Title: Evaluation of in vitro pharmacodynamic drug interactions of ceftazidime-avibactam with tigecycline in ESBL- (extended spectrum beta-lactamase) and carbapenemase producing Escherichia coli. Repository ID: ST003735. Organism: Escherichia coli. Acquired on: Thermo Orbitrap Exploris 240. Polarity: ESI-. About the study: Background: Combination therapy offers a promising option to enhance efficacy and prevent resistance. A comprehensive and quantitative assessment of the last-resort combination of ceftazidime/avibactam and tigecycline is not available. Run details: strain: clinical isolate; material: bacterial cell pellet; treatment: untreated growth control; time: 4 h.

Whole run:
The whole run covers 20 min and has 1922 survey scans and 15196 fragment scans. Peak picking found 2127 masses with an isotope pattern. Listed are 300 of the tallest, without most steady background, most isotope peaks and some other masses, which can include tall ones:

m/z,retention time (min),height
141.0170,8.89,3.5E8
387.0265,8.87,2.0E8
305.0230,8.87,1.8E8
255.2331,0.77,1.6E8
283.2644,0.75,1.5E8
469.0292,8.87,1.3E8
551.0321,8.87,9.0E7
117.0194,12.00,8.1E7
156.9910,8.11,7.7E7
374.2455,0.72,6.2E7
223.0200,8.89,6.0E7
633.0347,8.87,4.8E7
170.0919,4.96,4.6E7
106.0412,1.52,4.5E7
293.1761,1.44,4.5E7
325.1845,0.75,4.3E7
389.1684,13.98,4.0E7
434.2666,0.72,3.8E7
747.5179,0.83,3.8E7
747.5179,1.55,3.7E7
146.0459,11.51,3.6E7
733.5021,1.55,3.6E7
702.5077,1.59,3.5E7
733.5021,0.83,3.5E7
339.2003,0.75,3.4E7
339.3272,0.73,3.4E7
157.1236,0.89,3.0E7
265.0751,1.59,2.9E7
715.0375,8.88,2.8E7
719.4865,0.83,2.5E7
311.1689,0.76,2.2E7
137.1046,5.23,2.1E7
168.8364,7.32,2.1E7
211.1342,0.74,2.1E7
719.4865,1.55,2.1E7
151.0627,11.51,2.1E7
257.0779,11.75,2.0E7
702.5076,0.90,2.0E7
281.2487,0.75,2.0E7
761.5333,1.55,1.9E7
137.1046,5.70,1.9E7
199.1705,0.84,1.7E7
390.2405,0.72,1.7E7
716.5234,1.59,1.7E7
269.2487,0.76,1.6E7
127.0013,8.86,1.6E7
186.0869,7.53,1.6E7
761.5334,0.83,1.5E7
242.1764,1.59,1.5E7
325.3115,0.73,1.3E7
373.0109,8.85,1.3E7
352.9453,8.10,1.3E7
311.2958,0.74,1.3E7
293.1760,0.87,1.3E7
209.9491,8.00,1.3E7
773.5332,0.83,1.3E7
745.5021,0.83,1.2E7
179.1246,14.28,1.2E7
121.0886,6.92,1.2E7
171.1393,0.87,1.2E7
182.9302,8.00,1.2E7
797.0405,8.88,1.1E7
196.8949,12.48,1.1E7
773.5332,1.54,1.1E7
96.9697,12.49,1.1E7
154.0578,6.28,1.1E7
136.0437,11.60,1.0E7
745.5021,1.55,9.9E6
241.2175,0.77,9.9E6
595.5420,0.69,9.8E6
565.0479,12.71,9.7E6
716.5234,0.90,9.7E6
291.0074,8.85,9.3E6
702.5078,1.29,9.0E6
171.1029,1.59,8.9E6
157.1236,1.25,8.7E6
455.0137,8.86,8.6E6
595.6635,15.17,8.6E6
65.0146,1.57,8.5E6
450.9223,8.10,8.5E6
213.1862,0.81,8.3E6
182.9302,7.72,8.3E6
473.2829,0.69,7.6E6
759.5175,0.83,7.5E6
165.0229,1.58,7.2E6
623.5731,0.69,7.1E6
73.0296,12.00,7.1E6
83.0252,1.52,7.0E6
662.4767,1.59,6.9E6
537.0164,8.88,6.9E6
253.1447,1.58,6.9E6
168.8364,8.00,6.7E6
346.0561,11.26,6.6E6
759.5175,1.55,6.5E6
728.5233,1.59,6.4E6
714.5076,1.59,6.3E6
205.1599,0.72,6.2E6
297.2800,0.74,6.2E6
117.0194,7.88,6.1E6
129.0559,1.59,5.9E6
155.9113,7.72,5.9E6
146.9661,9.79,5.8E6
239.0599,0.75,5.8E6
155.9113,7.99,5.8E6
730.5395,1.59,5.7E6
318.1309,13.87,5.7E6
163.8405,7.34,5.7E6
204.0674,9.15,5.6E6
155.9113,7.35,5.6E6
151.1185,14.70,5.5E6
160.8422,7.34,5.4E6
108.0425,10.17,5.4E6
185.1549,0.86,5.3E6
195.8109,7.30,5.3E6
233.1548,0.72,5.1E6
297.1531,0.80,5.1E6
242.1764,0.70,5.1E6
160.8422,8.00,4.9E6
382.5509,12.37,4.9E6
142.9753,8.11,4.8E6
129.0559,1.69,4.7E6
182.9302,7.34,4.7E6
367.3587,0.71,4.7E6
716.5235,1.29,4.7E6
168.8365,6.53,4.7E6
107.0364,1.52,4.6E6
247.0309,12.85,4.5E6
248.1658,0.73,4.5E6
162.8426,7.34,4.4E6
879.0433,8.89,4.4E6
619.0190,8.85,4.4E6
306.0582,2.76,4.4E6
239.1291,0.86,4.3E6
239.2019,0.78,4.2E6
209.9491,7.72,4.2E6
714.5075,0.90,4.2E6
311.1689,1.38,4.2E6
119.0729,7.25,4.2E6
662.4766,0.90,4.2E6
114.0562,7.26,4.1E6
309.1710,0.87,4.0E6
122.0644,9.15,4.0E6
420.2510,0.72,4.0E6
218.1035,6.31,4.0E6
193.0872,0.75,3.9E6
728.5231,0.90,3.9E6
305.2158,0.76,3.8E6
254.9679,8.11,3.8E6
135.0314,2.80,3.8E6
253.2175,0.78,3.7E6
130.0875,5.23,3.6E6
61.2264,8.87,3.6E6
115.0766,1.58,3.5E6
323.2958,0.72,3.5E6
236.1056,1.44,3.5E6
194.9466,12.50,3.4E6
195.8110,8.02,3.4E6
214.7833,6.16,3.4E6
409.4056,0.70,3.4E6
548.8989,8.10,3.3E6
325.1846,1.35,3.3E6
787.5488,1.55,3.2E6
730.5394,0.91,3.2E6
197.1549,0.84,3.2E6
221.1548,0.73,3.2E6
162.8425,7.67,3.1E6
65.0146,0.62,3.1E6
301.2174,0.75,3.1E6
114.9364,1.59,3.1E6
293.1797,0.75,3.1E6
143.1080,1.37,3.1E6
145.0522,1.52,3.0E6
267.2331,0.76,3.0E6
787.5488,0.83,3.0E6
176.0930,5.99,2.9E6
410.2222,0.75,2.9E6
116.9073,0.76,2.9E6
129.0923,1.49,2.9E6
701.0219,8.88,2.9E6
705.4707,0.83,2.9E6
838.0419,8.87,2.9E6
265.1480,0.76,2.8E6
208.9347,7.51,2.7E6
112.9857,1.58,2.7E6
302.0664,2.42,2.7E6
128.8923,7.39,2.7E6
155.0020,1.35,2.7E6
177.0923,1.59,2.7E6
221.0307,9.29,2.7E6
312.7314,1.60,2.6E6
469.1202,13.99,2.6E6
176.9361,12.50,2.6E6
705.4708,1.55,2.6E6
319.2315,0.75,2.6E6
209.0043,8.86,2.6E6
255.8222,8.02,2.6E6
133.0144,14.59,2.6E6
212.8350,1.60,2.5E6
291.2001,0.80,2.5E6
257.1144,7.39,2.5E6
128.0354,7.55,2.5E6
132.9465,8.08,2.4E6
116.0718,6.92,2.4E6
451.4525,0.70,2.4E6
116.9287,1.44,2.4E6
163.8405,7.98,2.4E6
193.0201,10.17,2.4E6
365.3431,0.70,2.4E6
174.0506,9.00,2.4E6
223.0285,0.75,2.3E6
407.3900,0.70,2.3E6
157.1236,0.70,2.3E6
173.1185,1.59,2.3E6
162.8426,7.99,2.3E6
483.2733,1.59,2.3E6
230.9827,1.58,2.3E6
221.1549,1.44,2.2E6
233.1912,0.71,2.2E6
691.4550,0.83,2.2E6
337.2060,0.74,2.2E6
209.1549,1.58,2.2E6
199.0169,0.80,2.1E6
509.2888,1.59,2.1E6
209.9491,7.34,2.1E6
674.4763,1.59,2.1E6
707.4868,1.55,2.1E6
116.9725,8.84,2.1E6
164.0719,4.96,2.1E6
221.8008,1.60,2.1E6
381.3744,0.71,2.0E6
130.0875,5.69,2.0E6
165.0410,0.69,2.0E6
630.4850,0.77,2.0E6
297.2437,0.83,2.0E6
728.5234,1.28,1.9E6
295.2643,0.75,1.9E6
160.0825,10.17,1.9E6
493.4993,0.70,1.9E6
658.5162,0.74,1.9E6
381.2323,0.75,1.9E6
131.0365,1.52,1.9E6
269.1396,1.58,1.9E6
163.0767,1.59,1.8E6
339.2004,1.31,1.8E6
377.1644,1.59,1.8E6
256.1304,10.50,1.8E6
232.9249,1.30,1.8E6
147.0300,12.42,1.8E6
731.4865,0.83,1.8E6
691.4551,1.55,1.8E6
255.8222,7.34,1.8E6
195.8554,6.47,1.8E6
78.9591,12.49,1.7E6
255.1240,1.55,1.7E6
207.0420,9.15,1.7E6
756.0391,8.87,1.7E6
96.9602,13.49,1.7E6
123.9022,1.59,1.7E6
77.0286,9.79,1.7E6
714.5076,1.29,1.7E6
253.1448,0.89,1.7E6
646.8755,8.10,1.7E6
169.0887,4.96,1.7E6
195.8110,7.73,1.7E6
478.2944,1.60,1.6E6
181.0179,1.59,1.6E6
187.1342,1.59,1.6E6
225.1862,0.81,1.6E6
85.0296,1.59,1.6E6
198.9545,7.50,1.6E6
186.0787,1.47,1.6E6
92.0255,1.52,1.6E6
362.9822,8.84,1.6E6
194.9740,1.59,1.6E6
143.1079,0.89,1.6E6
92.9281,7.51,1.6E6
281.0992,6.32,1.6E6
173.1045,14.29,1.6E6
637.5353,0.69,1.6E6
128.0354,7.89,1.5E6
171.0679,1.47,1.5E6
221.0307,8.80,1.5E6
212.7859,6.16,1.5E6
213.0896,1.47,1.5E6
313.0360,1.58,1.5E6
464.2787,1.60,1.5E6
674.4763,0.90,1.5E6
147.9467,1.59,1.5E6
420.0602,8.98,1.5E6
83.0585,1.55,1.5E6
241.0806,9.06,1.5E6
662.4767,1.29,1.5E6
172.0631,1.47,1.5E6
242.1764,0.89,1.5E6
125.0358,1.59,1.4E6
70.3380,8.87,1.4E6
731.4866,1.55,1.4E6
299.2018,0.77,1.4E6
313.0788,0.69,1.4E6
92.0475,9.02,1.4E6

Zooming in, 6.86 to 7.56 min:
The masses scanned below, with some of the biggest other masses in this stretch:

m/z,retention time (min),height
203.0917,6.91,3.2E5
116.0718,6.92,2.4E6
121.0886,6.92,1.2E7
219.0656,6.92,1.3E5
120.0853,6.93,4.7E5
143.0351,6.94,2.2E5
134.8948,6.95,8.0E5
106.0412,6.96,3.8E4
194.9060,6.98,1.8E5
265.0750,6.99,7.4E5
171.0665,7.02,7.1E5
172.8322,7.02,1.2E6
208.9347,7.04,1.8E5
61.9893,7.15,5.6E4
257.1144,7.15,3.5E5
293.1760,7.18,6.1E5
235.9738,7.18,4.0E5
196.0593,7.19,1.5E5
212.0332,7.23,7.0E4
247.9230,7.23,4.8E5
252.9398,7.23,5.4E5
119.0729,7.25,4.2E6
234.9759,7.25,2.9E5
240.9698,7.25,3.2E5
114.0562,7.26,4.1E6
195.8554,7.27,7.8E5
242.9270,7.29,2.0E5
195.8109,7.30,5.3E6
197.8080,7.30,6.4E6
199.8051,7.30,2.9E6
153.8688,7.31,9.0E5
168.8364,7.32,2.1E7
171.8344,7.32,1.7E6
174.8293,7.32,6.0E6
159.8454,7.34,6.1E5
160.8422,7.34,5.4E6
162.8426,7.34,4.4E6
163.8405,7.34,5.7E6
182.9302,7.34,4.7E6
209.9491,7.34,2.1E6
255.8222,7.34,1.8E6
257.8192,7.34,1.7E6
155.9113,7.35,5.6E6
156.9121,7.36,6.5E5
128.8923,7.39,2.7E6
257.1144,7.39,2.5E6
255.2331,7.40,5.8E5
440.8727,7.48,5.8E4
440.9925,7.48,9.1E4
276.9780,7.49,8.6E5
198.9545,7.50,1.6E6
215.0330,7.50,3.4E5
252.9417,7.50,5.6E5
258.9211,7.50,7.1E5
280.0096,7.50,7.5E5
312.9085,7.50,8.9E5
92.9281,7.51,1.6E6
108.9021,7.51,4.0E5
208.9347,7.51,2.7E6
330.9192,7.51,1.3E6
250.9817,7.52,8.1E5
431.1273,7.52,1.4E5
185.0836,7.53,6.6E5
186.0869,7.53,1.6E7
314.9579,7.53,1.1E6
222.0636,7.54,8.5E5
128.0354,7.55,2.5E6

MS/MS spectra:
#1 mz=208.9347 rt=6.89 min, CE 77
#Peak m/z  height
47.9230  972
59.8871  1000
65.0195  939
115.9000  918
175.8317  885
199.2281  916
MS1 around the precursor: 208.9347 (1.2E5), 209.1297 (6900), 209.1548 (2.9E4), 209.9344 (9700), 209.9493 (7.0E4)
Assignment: Likely inorganic or metal-containing ion.

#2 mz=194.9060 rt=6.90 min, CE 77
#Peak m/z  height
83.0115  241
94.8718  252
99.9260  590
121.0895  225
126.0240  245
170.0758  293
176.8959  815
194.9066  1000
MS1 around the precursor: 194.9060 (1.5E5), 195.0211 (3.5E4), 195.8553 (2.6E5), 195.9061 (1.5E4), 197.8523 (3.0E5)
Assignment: Likely inorganic or metal-containing ion. A better scan would help confirm this.

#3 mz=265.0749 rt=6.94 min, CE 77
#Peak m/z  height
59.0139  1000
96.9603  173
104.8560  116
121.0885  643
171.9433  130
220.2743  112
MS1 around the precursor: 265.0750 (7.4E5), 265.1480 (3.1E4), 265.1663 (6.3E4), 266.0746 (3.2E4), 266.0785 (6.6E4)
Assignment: Best ion formula, uncertain: C10H17O6S-. A better scan would help confirm this.
Peak assignments:
  59.0139 C2H3O2-
  96.9603 HO4S-

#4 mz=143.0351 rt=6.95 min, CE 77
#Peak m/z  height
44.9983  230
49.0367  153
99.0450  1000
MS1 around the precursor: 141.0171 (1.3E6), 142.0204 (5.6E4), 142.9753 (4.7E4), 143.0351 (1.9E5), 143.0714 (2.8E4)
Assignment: Ion C6H7O4-, likely [M-H]- of C6H8O4; structure open.
Peak assignments:
  44.9983 CHO2- loss of C5H6O2
  99.0450 C5H7O2- loss of CO2
Possible structures for C6H8O4 [M-H]- (probability):
  Dihydromuconic acid, O=C(O)CC=CCC(=O)O: 0.12
  Lactide, CC1OC(=O)C(C)OC1=O: 0.09
  1,1-Cyclobutanedicarboxylic acid, O=C(O)C1(C(=O)O)CCC1: 0.08
  3-Methylglutaconic acid, CC(=CC(=O)O)CC(=O)O: 0.07
  dimethylmaleic acid, CC(C(=O)O)=C(C)C(=O)O: 0.05
  other: 0.59

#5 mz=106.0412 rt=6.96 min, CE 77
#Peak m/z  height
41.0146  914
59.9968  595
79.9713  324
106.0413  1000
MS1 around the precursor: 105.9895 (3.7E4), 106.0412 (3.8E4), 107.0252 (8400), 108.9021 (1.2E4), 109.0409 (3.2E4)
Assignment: Ion formula C5H4N3-; adduct and structure open.

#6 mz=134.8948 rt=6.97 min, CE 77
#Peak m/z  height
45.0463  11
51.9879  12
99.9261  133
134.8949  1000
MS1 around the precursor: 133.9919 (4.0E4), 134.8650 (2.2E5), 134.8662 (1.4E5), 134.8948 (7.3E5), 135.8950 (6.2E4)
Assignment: Likely inorganic or metal-containing ion. A better scan would help confirm this.

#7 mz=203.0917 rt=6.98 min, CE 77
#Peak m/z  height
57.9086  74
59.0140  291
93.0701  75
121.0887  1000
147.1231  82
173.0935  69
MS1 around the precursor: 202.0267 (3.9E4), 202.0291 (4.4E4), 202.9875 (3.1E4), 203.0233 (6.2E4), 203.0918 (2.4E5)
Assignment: No annotation.

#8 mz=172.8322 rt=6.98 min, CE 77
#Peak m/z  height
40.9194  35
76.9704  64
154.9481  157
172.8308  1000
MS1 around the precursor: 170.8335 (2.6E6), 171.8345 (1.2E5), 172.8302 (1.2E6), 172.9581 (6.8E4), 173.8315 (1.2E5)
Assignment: Likely inorganic or metal-containing ion. A better scan would help confirm this.

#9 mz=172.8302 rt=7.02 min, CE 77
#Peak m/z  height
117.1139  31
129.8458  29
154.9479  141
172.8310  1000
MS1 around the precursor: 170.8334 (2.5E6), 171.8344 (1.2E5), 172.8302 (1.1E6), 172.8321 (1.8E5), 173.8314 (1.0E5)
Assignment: Likely inorganic or metal-containing ion. A better scan would help confirm this.

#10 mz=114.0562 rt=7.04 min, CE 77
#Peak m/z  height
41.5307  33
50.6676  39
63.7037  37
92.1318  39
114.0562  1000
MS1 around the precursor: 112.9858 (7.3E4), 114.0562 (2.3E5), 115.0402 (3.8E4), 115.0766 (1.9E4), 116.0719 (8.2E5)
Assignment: Ion formula C5H8NO2-; adduct and structure open. A better scan would help confirm this.

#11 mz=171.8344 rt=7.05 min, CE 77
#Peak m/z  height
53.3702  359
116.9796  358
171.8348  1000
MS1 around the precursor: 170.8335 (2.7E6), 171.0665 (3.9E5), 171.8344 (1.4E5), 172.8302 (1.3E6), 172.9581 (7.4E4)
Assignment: Likely inorganic or metal-containing ion. A better scan would help confirm this.

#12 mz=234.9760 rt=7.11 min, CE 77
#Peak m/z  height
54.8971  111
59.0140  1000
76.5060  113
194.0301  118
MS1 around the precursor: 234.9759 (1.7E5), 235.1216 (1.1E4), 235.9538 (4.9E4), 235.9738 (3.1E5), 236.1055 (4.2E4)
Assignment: Likely inorganic or metal-containing ion. A better scan would help confirm this.

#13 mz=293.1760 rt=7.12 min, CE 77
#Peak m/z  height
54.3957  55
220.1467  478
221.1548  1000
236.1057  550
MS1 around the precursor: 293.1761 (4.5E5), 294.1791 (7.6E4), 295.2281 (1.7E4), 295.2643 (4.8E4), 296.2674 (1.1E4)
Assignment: Ion C17H25O4-, likely [M-H]- of C17H26O4; structure open.
Peak assignments:
  220.1467 C14H20O2-•
  221.1548 C14H21O2- loss of C3H4O2
  236.1057 C13H16O4-•
Possible structures for C17H26O4 [M-H]- (probability):
  CC(C)(C)C1=CC(O)(CCC(=O)O)C=C(C(C)(C)C)C1=O: 0.36
  CCOC(=O)C1=CC(O)(C(C)(C)C)C(=O)C(C(C)(C)C)=C1: 0.04
  (3,5-ditert-butyl-4-hydroxyphenyl) 3-hydroxypropanoate, CC(C)(C)c1cc(OC(=O)CCO)cc(C(C)(C)C)c1O: 0.04
  other: 0.56

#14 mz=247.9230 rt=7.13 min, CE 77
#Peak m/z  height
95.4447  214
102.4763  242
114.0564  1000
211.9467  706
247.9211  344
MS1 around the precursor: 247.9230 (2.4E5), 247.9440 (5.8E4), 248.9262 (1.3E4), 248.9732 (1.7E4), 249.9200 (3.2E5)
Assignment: Likely inorganic or metal-containing ion. A better scan would help confirm this.

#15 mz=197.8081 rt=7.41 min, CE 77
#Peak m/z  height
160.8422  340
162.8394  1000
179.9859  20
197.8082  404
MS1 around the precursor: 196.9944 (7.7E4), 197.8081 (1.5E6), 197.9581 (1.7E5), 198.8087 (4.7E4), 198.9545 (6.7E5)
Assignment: Likely inorganic or metal-containing ion. A better scan would help confirm this.

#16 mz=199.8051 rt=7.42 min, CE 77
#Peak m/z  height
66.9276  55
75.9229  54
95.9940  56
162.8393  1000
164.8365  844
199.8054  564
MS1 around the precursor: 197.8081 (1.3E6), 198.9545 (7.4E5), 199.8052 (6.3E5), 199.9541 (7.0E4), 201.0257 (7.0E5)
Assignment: Likely inorganic or metal-containing ion.

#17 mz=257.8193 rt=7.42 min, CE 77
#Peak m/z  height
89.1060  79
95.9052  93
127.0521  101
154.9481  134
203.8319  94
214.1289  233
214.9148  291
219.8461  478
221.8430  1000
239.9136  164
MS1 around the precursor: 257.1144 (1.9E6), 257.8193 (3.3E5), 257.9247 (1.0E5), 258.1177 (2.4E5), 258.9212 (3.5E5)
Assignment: Likely inorganic or metal-containing ion. The spectrum may be mixed.

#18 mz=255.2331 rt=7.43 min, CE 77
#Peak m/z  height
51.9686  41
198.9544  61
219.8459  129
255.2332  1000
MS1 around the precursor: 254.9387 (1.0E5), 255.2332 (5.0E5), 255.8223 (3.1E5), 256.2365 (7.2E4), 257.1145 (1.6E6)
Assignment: Ion formula C16H31O2-; adduct and structure open.

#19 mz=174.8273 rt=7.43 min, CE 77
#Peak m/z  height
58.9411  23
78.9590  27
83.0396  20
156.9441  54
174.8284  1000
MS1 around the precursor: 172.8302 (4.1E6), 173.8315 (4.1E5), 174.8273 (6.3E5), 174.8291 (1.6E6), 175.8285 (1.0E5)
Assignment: Likely inorganic or metal-containing ion.

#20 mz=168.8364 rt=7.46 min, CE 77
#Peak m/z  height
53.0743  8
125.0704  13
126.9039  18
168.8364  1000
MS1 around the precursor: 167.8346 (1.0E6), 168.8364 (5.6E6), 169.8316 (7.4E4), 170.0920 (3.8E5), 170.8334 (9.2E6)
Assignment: Likely inorganic or metal-containing ion. A better scan would help confirm this.

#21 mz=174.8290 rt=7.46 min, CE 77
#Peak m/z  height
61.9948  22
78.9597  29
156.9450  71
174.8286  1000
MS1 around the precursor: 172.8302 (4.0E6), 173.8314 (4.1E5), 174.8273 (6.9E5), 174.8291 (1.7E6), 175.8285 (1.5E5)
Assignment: Likely inorganic or metal-containing ion. A better scan would help confirm this.

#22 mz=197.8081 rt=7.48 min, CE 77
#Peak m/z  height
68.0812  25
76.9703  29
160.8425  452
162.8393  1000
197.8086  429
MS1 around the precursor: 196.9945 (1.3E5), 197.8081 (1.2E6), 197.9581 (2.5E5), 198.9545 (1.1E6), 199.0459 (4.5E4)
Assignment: Likely inorganic or metal-containing ion.

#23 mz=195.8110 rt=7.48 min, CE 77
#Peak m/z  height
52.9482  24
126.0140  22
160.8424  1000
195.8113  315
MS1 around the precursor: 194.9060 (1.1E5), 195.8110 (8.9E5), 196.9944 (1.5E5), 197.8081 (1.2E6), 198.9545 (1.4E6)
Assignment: Likely inorganic or metal-containing ion. A better scan would help confirm this.

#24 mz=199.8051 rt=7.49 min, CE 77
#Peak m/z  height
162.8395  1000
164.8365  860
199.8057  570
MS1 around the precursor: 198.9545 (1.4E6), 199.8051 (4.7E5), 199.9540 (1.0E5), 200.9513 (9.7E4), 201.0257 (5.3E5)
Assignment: Likely inorganic or metal-containing ion. A better scan would help confirm this.

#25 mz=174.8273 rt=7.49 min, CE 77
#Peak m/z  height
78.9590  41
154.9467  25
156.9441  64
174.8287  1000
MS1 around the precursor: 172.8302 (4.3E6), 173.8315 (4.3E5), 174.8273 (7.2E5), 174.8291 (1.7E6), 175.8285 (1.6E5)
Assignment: Likely inorganic or metal-containing ion.

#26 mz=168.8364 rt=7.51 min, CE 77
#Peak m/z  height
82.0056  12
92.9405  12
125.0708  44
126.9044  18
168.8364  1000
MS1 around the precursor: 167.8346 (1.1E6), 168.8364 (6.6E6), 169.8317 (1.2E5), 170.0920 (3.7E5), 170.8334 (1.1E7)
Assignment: Likely inorganic or metal-containing ion. A better scan would help confirm this.

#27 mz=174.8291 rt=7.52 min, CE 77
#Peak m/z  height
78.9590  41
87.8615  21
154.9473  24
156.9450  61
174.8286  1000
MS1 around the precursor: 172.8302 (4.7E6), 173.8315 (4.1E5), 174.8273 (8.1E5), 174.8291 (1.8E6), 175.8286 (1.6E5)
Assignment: Likely inorganic or metal-containing ion. A better scan would help confirm this.

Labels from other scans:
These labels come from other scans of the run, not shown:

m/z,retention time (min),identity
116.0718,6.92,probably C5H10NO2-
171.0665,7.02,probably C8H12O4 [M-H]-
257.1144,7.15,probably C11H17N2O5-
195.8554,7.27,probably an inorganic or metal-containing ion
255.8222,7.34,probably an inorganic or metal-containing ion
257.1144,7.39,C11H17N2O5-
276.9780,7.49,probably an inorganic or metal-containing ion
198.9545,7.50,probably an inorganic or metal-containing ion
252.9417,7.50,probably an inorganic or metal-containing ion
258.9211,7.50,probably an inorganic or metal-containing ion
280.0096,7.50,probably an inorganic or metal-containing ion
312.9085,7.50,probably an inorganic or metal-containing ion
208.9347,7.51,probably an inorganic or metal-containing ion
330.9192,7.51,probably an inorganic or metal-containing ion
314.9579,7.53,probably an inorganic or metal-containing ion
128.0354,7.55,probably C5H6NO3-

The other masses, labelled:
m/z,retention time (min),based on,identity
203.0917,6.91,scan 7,unknown
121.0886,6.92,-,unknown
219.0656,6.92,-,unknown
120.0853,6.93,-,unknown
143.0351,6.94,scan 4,probably C6H8O4 [M-H]-
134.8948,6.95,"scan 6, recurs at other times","probably an inorganic or metal-containing ion (perhaps background, or a peak's tail)"
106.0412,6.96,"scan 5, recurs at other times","probably C5H4N3- (perhaps background, or a peak's tail)"
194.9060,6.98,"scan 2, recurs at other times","probably an inorganic or metal-containing ion (perhaps background, or a peak's tail)"
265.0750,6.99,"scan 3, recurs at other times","tentatively C10H17O6S- (perhaps background, or a peak's tail)"
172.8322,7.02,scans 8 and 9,probably an inorganic or metal-containing ion
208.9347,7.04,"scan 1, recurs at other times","probably an inorganic or metal-containing ion (perhaps background, or a peak's tail)"
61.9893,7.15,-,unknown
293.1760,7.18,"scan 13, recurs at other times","probably C17H26O4 [M-H]- (perhaps background, or a peak's tail)"
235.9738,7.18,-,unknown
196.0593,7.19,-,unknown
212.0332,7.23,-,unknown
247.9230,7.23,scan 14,probably an inorganic or metal-containing ion
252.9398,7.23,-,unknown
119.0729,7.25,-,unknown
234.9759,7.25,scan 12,probably an inorganic or metal-containing ion
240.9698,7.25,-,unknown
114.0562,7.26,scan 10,probably C5H8NO2-
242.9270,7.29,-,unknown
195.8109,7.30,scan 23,probably an inorganic or metal-containing ion
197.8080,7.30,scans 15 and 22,probably an inorganic or metal-containing ion
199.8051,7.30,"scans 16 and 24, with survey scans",probably an isotope peak of 197.8080
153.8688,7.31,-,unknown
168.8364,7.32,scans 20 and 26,probably an inorganic or metal-containing ion
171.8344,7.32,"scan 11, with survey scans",probably an isotope peak of 170.8334
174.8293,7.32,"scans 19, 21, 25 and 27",probably an inorganic or metal-containing ion
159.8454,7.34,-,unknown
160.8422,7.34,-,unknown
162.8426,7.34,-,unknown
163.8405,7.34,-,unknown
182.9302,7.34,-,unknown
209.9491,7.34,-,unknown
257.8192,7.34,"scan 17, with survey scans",probably an isotope peak of 255.8222
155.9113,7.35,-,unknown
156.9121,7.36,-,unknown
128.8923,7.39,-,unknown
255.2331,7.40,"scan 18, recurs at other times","probably C16H31O2- (perhaps background, or a peak's tail)"
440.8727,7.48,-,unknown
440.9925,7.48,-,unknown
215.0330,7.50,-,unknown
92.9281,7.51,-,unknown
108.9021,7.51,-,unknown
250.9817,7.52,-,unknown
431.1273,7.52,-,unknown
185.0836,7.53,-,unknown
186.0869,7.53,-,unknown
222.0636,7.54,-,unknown